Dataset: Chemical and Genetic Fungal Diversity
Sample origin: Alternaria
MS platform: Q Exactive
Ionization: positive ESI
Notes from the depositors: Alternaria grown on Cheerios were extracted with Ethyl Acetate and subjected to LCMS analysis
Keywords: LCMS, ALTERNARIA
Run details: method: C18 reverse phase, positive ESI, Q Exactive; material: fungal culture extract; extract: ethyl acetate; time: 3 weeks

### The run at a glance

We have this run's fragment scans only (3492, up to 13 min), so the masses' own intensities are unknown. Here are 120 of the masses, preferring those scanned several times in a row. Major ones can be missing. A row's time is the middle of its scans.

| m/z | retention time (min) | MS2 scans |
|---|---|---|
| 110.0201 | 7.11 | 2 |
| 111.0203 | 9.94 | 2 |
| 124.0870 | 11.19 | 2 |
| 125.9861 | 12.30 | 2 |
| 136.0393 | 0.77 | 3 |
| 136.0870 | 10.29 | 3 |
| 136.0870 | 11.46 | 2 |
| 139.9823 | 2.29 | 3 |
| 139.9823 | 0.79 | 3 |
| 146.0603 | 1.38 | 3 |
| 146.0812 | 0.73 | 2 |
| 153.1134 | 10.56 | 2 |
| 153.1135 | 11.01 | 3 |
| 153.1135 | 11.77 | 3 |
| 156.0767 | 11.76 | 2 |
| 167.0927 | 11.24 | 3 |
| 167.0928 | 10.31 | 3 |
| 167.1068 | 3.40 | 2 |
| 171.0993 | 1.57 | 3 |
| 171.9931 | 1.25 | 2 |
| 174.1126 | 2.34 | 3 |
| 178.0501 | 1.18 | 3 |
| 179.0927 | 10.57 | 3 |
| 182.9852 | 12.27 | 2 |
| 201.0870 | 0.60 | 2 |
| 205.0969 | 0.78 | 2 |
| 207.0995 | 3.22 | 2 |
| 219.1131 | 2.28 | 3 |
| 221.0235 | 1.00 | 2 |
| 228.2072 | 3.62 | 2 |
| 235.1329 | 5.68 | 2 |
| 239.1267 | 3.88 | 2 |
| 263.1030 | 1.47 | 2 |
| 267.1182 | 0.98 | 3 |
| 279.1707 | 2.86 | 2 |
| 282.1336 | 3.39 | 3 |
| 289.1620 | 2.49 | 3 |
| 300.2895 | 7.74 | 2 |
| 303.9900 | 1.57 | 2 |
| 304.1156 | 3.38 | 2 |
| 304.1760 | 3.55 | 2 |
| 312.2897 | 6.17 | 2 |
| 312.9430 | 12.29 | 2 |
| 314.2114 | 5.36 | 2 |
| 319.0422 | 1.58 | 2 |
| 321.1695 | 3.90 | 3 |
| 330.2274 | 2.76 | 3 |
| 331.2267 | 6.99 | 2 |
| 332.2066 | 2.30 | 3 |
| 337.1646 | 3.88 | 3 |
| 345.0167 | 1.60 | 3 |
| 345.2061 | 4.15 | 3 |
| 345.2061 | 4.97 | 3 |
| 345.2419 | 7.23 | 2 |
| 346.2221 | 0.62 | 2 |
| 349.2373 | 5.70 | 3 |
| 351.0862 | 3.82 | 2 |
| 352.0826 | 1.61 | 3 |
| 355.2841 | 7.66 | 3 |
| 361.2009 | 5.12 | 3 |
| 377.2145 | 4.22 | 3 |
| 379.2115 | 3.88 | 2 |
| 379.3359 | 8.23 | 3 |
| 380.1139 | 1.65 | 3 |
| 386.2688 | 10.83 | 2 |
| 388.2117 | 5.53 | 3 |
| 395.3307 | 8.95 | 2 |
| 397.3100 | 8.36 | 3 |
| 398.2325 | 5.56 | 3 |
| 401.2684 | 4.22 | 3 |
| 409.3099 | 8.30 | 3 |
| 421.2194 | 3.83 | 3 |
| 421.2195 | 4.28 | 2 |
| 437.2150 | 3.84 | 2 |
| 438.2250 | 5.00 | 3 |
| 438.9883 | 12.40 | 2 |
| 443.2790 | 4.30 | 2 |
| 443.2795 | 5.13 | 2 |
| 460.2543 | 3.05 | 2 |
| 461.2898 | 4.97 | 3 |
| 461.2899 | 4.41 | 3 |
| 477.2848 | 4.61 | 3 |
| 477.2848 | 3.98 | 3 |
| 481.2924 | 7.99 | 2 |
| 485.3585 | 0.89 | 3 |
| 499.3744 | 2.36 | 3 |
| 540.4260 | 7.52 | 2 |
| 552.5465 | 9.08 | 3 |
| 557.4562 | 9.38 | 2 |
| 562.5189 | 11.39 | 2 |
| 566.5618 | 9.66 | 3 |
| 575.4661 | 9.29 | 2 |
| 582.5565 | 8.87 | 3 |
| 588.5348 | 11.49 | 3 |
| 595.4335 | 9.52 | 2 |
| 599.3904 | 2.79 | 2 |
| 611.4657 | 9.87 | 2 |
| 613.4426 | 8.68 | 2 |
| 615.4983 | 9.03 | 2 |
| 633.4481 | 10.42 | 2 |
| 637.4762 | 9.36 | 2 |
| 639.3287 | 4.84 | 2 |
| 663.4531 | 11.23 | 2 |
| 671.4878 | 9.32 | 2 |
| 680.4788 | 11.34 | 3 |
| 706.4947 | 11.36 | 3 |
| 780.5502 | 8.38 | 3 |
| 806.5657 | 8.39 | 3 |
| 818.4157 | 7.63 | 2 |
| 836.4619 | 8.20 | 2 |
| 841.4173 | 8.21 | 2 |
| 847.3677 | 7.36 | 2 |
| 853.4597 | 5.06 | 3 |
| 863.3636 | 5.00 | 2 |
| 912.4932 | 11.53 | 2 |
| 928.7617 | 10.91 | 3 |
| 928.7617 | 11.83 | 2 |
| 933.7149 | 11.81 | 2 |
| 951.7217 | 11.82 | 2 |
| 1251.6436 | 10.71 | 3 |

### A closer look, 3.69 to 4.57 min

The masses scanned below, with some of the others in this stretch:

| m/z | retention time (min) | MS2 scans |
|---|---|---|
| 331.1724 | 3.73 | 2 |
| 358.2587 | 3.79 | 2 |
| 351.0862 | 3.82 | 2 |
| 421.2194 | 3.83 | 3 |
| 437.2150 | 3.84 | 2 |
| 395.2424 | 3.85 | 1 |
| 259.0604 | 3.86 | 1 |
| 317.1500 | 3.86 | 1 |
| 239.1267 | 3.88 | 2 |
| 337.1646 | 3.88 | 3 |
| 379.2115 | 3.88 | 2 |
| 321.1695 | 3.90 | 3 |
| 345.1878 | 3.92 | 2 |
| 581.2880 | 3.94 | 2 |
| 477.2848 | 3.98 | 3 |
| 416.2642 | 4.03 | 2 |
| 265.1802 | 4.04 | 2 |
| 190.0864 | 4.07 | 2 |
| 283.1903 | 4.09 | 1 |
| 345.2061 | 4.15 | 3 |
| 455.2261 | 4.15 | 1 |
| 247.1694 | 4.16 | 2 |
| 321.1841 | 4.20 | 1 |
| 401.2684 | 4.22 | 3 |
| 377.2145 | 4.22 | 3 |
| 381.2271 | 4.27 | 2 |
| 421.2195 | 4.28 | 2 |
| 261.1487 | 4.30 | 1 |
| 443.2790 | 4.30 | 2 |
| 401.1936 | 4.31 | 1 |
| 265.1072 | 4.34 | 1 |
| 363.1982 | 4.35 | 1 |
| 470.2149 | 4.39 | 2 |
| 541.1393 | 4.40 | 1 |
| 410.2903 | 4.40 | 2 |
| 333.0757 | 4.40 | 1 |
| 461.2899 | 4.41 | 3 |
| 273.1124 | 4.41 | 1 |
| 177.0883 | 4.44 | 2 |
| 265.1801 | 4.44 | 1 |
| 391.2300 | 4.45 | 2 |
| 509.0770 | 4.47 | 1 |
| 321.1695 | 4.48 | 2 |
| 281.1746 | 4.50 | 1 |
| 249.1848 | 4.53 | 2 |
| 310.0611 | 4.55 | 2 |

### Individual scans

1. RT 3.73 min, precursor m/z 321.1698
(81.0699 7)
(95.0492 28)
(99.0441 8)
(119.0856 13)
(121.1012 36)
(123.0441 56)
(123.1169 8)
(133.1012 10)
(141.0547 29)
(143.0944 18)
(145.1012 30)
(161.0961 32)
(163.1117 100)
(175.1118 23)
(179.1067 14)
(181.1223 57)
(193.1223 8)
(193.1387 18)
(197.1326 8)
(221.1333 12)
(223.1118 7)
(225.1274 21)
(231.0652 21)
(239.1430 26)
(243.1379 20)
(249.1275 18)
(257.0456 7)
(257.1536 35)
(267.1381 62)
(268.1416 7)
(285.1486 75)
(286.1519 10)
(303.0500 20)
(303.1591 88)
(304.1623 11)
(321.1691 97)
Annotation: Ion formula C18H25O5+; adduct and structure open. (p = 1.00).
Fragment ions:
321.1691 = precursor
303.1591 = C18H23O4+ (H2O lost)
285.1486 = C18H21O3+ (2 H2O lost)
267.1381 = C18H19O2+ (3 H2O lost)
257.1536 = C17H21O2+ (CH2O2 + H2O lost)
249.1275 = C18H17O+
243.1379 = C16H19O2+ (C2H6O3 lost)
239.1430 = C17H19O+
225.1274 = C16H17O+
223.1118 = C16H15O+
221.1333 = C17H17+
197.1326 = C15H17+ (C3H8O5 lost)
193.1223 = C12H17O2+ (C6H8O3 lost)
181.1223 = C11H17O2+ (C7H8O3 lost)
179.1067 = C11H15O2+ (C7H10O3 lost)
175.1118 = C12H15O+ (C6H10O4 lost)
163.1117 = C11H15O+ (C7H10O4 lost)
161.0961 = C11H13O+ (C7H12O4 lost)
145.1012 = C11H13+ (C7H12O5 lost)
141.0547 = C7H9O3+ (C11H16O2 lost)
133.1012 = C10H13+ (C8H12O5 lost)
123.1169 = C9H15+ (C9H10O5 lost)
123.0441 = C7H7O2+ (C11H18O3 lost)
119.0856 = C9H11+
99.0441 = C5H7O2+
95.0492 = C6H7O+
81.0699 = C6H9+

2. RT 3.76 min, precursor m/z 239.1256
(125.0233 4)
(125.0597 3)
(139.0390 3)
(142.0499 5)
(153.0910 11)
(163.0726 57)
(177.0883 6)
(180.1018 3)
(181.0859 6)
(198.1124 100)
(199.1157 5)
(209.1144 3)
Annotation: Tentative composition C11H20NaO4+. This ion alone may not settle the call. Some main peaks are unassigned, so the spectrum may be mixed.

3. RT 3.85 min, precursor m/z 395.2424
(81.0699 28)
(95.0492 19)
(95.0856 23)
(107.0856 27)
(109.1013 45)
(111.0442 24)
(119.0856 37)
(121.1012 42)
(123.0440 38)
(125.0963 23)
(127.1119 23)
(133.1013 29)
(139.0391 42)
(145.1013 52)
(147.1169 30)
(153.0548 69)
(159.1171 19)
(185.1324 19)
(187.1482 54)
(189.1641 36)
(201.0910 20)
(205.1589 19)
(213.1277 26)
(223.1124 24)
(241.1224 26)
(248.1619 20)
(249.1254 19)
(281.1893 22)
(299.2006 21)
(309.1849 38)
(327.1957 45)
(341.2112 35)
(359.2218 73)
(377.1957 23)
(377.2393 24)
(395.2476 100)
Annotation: Losses from the precursor: 2 H2O to 359.2218, 3 H2O to 341.2112. Small ions: 159.1171 C12H15+, 153.0548 C8H9O3+, 147.1169 C11H15+, 145.1013 C11H13+, 139.0391 C7H7O3+, 133.1013 C10H13+, 127.1119 C8H15O+, 125.0963 C8H13O+, 123.0440 C7H7O2+, 119.0856 C9H11+, 111.0442 C6H7O2+, 109.1013 C8H13+, 107.0856 C8H11+, 95.0856 C7H11+, 95.0492 C6H7O+, 81.0699 C6H9+.

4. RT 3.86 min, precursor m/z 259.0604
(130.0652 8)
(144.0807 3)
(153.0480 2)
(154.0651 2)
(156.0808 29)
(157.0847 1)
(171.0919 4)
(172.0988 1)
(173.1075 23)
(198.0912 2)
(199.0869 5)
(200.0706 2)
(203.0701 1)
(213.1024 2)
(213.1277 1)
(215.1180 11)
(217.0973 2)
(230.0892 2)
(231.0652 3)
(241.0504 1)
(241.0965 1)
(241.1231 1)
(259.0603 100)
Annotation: Ion formula C14H11O5+; adduct and structure open. This scan alone may not settle the call.

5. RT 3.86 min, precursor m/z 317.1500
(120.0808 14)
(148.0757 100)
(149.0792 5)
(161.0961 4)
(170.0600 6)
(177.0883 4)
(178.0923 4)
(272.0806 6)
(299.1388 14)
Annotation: Tentative composition C17H21N2O4+. (p = 0.81).
Fragment ions:
299.1388 = C17H19N2O3+ (H2O lost)
170.0600 = C11H8NO+ (C6H13NO3 lost)
161.0961 = C11H13O+ (C6H8N2O3 lost)
148.0757 = C9H10NO+ (C8H11NO3 lost)
120.0808 = C8H10N+ (C9H11NO4 lost)

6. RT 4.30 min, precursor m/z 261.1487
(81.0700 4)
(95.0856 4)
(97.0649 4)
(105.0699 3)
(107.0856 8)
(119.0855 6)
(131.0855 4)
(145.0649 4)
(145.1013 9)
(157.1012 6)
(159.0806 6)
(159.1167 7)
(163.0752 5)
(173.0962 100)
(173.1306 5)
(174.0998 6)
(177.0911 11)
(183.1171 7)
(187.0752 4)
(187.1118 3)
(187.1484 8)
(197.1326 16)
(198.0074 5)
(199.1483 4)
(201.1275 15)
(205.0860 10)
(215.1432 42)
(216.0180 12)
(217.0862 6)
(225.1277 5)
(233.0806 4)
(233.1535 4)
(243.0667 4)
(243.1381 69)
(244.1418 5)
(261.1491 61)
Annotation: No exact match. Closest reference: Terrecyclic Acid, C=C1C(=O)CC2C3CCC(C(=O)O)C12CC3(C)C ([M+H]+ 249.1485), shifted by +12.0000 (+C). So [M+H]+ of C16H20O3. The link is tentative.
Fragment ions:
261.1491 = precursor
243.1381 = C16H19O2+ (H2O lost)
233.1535 = C15H21O2+ (CO lost)
225.1277 = C16H17O+ (2 H2O lost)
215.1432 = C15H19O+ (CH2O2 lost)
205.0860 = C12H13O3+ (C4H8 lost)
201.1275 = C14H17O+ (C2H4O2 lost)
199.1483 = C15H19+ (CH2O3 lost)
197.1326 = C15H17+ (CH2O2 + H2O lost)
187.1484 = C14H19+ (C2H2O3 lost)
187.1118 = C13H15O+ (C3H6O2 lost)
187.0752 = C12H11O2+ (C4H10O lost)
183.1171 = C14H15+ (C2H6O3 lost)
177.0911 = C11H13O2+ (C5H8O lost)
173.0962 = C12H13O+ (C4H8O2 lost)
163.0752 = C10H11O2+ (C6H10O lost)
159.1167 = C12H15+ (C4H6O3 lost)
159.0806 = C11H11O+ (C5H10O2 lost)
157.1012 = C12H13+ (C4H8O3 lost)
145.1013 = C11H13+ (C5H8O3 lost)
145.0649 = C10H9O+ (C6H12O2 lost)
131.0855 = C10H11+ (C6H10O3 lost)
119.0855 = C9H11+ (C7H10O3 lost)
107.0856 = C8H11+ (C8H10O3 lost)
105.0699 = C8H9+ (C8H12O3 lost)
95.0856 = C7H11+ (C9H10O3 lost)

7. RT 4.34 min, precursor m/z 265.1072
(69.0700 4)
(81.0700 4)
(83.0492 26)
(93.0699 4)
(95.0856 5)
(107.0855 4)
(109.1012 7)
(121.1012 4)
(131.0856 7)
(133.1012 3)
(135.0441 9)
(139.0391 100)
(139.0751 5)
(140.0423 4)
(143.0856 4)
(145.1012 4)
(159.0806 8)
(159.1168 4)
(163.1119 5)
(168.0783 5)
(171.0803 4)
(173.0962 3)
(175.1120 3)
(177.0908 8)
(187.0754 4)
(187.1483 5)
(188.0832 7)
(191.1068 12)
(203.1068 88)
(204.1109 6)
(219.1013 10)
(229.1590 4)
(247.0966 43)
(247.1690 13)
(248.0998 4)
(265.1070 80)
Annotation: Ion formula C14H17O5+; adduct and structure open. (p = 1.00).
Fragment ions:
265.1070 = precursor
247.0966 = C14H15O4+ (H2O lost)
219.1013 = C13H15O3+ (CH2O2 lost)
203.1068 = C13H15O2+ (CH2O3 lost)
191.1068 = C12H15O2+ (C2H2O3 lost)
177.0908 = C11H13O2+ (C3H4O3 lost)
163.1119 = C11H15O+ (C3H2O4 lost)
159.0806 = C11H11O+ (C3H6O4 lost)
139.0751 = C8H11O2+ (C6H6O3 lost)
139.0391 = C7H7O3+ (C7H10O2 lost)
135.0441 = C8H7O2+ (C6H10O3 lost)
131.0856 = C10H11+ (C4H6O5 lost)
109.1012 = C8H13+ (C6H4O5 lost)
107.0855 = C8H11+ (C6H6O5 lost)
95.0856 = C7H11+ (C7H6O5 lost)
93.0699 = C7H9+ (C7H8O5 lost)
83.0492 = C5H7O+ (C9H10O4 lost)
81.0700 = C6H9+ (C8H8O5 lost)
69.0700 = C5H9+ (C9H8O5 lost)

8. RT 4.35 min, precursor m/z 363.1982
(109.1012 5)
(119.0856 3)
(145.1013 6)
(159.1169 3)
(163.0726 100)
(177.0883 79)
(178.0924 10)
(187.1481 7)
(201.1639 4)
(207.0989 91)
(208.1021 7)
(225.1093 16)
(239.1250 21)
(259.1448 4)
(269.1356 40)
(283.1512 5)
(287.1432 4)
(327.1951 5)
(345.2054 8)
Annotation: Ion C13H27N6O6+, likely [M+H]+ of C13H26N6O6; structure open. (p = 0.92). Class: Organonitrogen compounds.
Fragment ions:
283.1512 = C11H19N6O3+
269.1356 = C10H17N6O3+
177.0883 = C7H9N6+
163.0726 = C6H7N6+
109.1012 = C8H13+
Chance of each structure for C13H26N6O6 [M+H]+:
COCN(CO)c1nc(N(CO)COC)nc(N(COC)COC)n1 0.46
COCN(COC)c1nc(N(CO)CO)nc(N(COC)COC)n1 0.23
something else 0.31

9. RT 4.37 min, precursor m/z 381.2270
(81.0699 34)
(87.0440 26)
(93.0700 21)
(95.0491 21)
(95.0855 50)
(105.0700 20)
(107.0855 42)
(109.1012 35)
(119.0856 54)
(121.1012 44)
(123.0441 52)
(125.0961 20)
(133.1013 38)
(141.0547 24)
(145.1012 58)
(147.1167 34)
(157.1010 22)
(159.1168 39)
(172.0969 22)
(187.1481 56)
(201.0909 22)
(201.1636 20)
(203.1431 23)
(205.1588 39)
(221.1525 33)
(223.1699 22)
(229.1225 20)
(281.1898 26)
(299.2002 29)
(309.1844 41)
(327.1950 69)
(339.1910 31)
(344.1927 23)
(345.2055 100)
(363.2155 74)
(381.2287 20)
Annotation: Ion formula C21H33O6+; adduct and structure open. (p = 1.00).
Fragment ions:
381.2287 = precursor
363.2155 = C21H31O5+ (H2O lost)
345.2055 = C21H29O4+ (2 H2O lost)
327.1950 = C21H27O3+ (3 H2O lost)
309.1844 = C21H25O2+
299.2002 = C20H27O2+
281.1898 = C20H25O+
223.1699 = C14H23O2+ (C7H10O4 lost)
205.1588 = C14H21O+ (C7H12O5 lost)
203.1431 = C14H19O+ (C7H14O5 lost)
201.1636 = C15H21+ (C6H12O6 lost)
201.0909 = C13H13O2+
187.1481 = C14H19+ (C7H14O6 lost)
159.1168 = C12H15+
157.1010 = C12H13+
147.1167 = C11H15+
145.1012 = C11H13+
141.0547 = C7H9O3+
133.1013 = C10H13+
125.0961 = C8H13O+
123.0441 = C7H7O2+
119.0856 = C9H11+
109.1012 = C8H13+
107.0855 = C8H11+
105.0700 = C8H9+
95.0855 = C7H11+
95.0491 = C6H7O+
93.0700 = C7H9+
87.0440 = C4H7O2+
81.0699 = C6H9+

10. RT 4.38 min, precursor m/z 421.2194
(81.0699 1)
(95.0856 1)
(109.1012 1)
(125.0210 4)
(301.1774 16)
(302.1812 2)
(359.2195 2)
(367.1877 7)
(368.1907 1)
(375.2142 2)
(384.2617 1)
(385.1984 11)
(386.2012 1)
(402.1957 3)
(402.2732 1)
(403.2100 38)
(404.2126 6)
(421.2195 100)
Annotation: Ion C21H34NaO7+, likely [M+Na]+ of C21H34O7; structure open. (p = 0.97).
Fragment ions:
421.2195 = precursor
403.2100 = C21H32NaO6+ (H2O lost)
375.2142 = C20H32NaO5+ (CH2O2 lost)
359.2195 = C20H32NaO4+ (CH2O3 lost)
301.1774 = C17H26NaO3+ (C4H8O4 lost)
125.0210 = C4H6NaO3+

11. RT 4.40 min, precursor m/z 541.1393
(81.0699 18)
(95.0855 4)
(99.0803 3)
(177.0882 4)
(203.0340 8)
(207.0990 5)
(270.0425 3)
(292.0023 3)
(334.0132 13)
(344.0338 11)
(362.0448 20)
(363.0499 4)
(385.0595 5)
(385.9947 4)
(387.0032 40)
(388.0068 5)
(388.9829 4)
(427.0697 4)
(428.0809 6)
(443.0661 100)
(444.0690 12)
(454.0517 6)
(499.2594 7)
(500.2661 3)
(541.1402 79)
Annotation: C20H20F3N8O7+ fits the precursor's mass; [M+H]+ of C20H19F3N8O7. Structure not assigned.
Fragment ions:
541.1402 = precursor
385.0595 = C14H11F2N4O7+ (C6H9FN4 lost)
95.0855 = C7H11+
81.0699 = C6H9+

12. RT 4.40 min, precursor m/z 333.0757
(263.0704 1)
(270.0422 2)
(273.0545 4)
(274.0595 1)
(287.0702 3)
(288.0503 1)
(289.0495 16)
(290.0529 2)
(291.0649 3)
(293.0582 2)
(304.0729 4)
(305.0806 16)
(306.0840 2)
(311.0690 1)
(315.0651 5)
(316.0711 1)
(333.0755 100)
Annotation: Ion formula C20H13O5+; adduct and structure open. (p = 0.99).
Fragment ions:
333.0755 = precursor
315.0651 = C20H11O4+ (H2O lost)
305.0806 = C19H13O4+ (CO lost)
304.0729 = C19H12O4+•
291.0649 = C18H11O4+ (C2H2O lost)
287.0702 = C19H11O3+ (CH2O2 lost)
263.0704 = C17H11O3+ (C3H2O2 lost)

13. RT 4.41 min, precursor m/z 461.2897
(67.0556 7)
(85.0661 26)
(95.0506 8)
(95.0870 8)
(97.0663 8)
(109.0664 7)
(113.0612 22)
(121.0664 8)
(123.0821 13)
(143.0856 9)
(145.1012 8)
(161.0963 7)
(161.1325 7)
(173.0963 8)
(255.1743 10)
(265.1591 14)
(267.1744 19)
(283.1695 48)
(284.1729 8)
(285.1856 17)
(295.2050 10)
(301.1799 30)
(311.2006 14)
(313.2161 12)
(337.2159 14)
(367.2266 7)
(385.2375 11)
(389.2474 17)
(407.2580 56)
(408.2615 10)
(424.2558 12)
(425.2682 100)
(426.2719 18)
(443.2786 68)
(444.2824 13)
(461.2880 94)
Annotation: Ion formula C27H41O6+; adduct and structure open. (p = 1.00).
Fragment ions:
461.2880 = precursor
443.2786 = C27H39O5+ (H2O lost)
425.2682 = C27H37O4+ (2 H2O lost)
407.2580 = C27H35O3+ (3 H2O lost)
389.2474 = C27H33O2+
385.2375 = C24H33O4+ (C3H8O2 lost)
367.2266 = C24H31O3+
313.2161 = C21H29O2+ (C6H12O4 lost)
311.2006 = C21H27O2+ (C6H14O4 lost)
301.1799 = C19H25O3+ (C8H16O3 lost)
295.2050 = C21H27O+ (C6H14O5 lost)
285.1856 = C19H25O2+ (C8H16O4 lost)
283.1695 = C19H23O2+ (C8H18O4 lost)
267.1744 = C19H23O+ (C8H18O5 lost)
255.1743 = C18H23O+
173.0963 = C12H13O+
161.1325 = C12H17+
161.0963 = C11H13O+
145.1012 = C11H13+
143.0856 = C11H11+

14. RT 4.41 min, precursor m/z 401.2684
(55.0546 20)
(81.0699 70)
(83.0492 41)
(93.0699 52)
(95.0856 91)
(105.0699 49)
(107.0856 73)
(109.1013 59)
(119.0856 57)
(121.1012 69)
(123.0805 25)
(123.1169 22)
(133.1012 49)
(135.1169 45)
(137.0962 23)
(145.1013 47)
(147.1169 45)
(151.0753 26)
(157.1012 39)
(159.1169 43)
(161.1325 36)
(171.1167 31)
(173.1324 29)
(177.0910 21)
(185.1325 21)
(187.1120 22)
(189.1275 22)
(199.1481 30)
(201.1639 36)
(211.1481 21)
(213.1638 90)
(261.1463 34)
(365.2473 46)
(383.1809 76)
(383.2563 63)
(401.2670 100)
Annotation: Ion formula C25H37O4+; adduct and structure open. (p = 1.00).
Fragment ions:
401.2670 = precursor
365.2473 = C25H33O2+ (2 H2O lost)
213.1638 = C16H21+ (C9H16O4 lost)
211.1481 = C16H19+ (C9H18O4 lost)
201.1639 = C15H21+
199.1481 = C15H19+
189.1275 = C13H17O+
187.1120 = C13H15O+
185.1325 = C14H17+
177.0910 = C11H13O2+
173.1324 = C13H17+
171.1167 = C13H15+
161.1325 = C12H17+
159.1169 = C12H15+
157.1012 = C12H13+
151.0753 = C9H11O2+
147.1169 = C11H15+
145.1013 = C11H13+
137.0962 = C9H13O+
135.1169 = C10H15+
133.1012 = C10H13+
123.1169 = C9H15+
123.0805 = C8H11O+
119.0856 = C9H11+
109.1013 = C8H13+
107.0856 = C8H11+
105.0699 = C8H9+
95.0856 = C7H11+
93.0699 = C7H9+
83.0492 = C5H7O+
81.0699 = C6H9+
55.0546 = C4H7+

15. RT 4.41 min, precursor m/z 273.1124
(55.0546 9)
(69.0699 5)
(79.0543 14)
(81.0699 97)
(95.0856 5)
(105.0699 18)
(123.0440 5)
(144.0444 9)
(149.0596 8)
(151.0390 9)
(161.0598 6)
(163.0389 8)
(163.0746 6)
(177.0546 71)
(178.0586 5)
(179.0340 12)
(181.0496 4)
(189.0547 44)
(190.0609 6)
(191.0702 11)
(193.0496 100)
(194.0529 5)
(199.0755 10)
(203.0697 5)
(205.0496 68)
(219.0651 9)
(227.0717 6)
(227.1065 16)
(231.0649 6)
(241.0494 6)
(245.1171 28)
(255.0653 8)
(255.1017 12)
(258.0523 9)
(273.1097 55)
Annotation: Ion formula C16H17O4+; adduct and structure open. (p = 1.00).
Fragment ions:
273.1097 = precursor
255.1017 = C16H15O3+ (H2O lost)
245.1171 = C15H17O3+ (CO lost)
231.0649 = C13H11O4+ (C3H6 lost)
227.1065 = C15H15O2+ (CH2O2 lost)
219.0651 = C12H11O4+ (C4H6 lost)
205.0496 = C11H9O4+ (C5H8 lost)
203.0697 = C12H11O3+ (C4H6O lost)
199.0755 = C13H11O2+ (C3H6O2 lost)
193.0496 = C10H9O4+ (C6H8 lost)
191.0702 = C11H11O3+ (C5H6O lost)
189.0547 = C11H9O3+ (C5H8O lost)
181.0496 = C9H9O4+ (C7H8 lost)
179.0340 = C9H7O4+ (C7H10 lost)
177.0546 = C10H9O3+ (C6H8O lost)
163.0746 = C10H11O2+ (C6H6O2 lost)
163.0389 = C9H7O3+ (C7H10O lost)
161.0598 = C10H9O2+ (C6H8O2 lost)
151.0390 = C8H7O3+ (C8H10O lost)
149.0596 = C9H9O2+ (C7H8O2 lost)
123.0440 = C7H7O2+ (C9H10O2 lost)
105.0699 = C8H9+ (C8H8O4 lost)
95.0856 = C7H11+ (C9H6O4 lost)
81.0699 = C6H9+ (C10H8O4 lost)
79.0543 = C6H7+ (C10H10O4 lost)
69.0699 = C5H9+
55.0546 = C4H7+

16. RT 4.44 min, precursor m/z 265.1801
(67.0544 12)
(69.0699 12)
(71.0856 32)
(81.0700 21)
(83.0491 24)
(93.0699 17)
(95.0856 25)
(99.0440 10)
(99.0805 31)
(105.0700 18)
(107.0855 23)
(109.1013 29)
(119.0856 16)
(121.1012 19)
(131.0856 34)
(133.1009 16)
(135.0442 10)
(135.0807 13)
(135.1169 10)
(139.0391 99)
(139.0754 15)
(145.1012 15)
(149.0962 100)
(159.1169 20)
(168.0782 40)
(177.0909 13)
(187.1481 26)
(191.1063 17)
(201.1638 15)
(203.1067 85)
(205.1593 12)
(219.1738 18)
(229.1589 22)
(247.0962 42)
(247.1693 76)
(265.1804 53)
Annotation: Ion formula C16H25O3+; adduct and structure open. (p = 0.99).
Fragment ions:
265.1804 = precursor
247.1693 = C16H23O2+ (H2O lost)
229.1589 = C16H21O+ (2 H2O lost)
219.1738 = C15H23O+ (CH2O2 lost)
205.1593 = C14H21O+ (C2H4O2 lost)
203.1067 = C13H15O2+
201.1638 = C15H21+ (CH2O2 + H2O lost)
191.1063 = C12H15O2+ (C4H10O lost)
187.1481 = C14H19+ (C2H6O3 lost)
177.0909 = C11H13O2+ (C5H12O lost)
168.0782 = C9H12O3+•
159.1169 = C12H15+ (C4H10O3 lost)
149.0962 = C10H13O+ (C6H12O2 lost)
145.1012 = C11H13+ (C5H12O3 lost)
139.0754 = C8H11O2+ (C8H14O lost)
139.0391 = C7H7O3+ (C9H18 lost)
135.1169 = C10H15+ (C6H10O3 lost)
135.0807 = C9H11O+ (C7H14O2 lost)
135.0442 = C8H7O2+ (C8H18O lost)
133.1009 = C10H13+ (C6H12O3 lost)
131.0856 = C10H11+ (C6H14O3 lost)
119.0856 = C9H11+ (C7H14O3 lost)
109.1013 = C8H13+ (C8H12O3 lost)
107.0855 = C8H11+ (C8H14O3 lost)
105.0700 = C8H9+ (C8H16O3 lost)
99.0805 = C6H11O+ (C10H14O2 lost)
99.0440 = C5H7O2+ (C11H18O lost)
95.0856 = C7H11+ (C9H14O3 lost)
93.0699 = C7H9+ (C9H16O3 lost)
83.0491 = C5H7O+ (C11H18O2 lost)
81.0700 = C6H9+ (C10H16O3 lost)
71.0856 = C5H11+ (C11H14O3 lost)
69.0699 = C5H9+ (C11H16O3 lost)
67.0544 = C5H7+ (C11H18O3 lost)

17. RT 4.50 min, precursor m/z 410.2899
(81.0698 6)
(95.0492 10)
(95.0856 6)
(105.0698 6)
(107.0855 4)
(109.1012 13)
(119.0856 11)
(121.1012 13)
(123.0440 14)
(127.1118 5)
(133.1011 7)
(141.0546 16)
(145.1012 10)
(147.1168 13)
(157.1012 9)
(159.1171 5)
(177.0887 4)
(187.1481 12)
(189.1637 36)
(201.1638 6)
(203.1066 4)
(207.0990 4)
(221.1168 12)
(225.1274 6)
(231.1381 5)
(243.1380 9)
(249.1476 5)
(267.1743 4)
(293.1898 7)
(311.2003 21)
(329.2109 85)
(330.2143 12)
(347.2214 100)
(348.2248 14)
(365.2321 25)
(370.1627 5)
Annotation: Ion C23H40NO5+, likely [M+NH4]+ of C23H36O5; structure open. (p = 0.96). Class: Prenol lipids.
Fragment ions:
365.2321 = C21H33O5+ (C2H7N lost)
347.2214 = C21H31O4+
329.2109 = C21H29O3+
311.2003 = C21H27O2+
293.1898 = C21H25O+
225.1274 = C16H17O+
221.1168 = C13H17O3+ (C10H23NO2 lost)
203.1066 = C13H15O2+
201.1638 = C15H21+
189.1637 = C14H21+
187.1481 = C14H19+
159.1171 = C12H15+
157.1012 = C12H13+
147.1168 = C11H15+
145.1012 = C11H13+
141.0546 = C7H9O3+
133.1011 = C10H13+
127.1118 = C8H15O+
123.0440 = C7H7O2+
119.0856 = C9H11+
109.1012 = C8H13+
105.0698 = C8H9+
95.0856 = C7H11+
95.0492 = C6H7O+
81.0698 = C6H9+

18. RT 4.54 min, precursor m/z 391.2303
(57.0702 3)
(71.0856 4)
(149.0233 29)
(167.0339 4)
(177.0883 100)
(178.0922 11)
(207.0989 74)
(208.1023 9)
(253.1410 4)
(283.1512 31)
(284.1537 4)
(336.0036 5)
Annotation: C15H30N6O6, [M+H]+: Hexa(methoxymethyl)melamine or an isomer (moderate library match). C(OC)N(COC)c1nc(N(COC)COC)nc(N(COC)COC)n1. Belongs to Organic nitrogen compounds > Organonitrogen compounds.
Fragment ions:
207.0989 = C8H11N6O+
177.0883 = C7H9N6+

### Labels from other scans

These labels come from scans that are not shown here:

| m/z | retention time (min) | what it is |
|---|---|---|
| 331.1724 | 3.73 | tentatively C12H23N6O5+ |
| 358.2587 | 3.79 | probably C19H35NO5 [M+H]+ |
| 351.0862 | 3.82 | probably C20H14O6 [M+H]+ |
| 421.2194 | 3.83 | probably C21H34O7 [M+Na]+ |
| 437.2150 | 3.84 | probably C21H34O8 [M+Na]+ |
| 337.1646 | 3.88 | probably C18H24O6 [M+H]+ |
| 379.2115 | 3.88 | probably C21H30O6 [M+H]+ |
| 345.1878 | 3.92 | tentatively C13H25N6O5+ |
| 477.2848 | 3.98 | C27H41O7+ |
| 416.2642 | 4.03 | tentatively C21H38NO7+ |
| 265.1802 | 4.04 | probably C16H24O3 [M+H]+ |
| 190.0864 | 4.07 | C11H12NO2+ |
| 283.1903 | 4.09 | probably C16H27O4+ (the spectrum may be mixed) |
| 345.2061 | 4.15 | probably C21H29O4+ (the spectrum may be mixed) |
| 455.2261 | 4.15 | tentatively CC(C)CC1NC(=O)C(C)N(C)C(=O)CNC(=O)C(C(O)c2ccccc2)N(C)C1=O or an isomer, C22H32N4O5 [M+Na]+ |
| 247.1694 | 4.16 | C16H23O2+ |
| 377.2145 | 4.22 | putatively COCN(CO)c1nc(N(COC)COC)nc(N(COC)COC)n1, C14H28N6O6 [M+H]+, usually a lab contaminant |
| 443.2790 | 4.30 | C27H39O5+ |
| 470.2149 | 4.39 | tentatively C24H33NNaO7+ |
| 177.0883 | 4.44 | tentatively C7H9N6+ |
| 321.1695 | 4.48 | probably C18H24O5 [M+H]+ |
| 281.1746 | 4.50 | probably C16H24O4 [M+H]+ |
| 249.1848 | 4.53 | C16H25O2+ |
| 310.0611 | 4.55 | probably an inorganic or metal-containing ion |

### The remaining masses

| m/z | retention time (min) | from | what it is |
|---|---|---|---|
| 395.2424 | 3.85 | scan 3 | unassigned |
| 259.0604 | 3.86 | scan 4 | probably C14H11O5+ |
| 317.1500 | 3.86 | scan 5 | tentatively C17H21N2O4+ |
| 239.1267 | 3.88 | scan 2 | tentatively C11H20NaO4+ (the spectrum may be mixed) |
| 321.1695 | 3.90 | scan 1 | C18H25O5+ |
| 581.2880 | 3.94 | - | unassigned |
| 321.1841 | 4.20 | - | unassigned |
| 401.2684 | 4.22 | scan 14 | C25H37O4+ |
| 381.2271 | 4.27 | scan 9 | C21H33O6+ |
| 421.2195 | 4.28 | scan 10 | probably C21H34O7 [M+Na]+ |
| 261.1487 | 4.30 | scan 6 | probably C16H20O3 [M+H]+ |
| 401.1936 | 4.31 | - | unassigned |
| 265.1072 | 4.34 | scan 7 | C14H17O5+ |
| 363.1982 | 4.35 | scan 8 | probably C13H26N6O6 [M+H]+ |
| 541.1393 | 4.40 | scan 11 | probably C20H19F3N8O7 [M+H]+ |
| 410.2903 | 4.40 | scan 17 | probably C23H36O5 [M+NH4]+ |
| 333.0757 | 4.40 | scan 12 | C20H13O5+ |
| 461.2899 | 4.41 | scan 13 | C27H41O6+ |
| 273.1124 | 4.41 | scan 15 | C16H17O4+ |
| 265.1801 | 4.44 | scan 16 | C16H25O3+ |
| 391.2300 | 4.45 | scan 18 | tentatively Hexa(methoxymethyl)melamine or an isomer, C15H30N6O6 [M+H]+, usually a lab contaminant |
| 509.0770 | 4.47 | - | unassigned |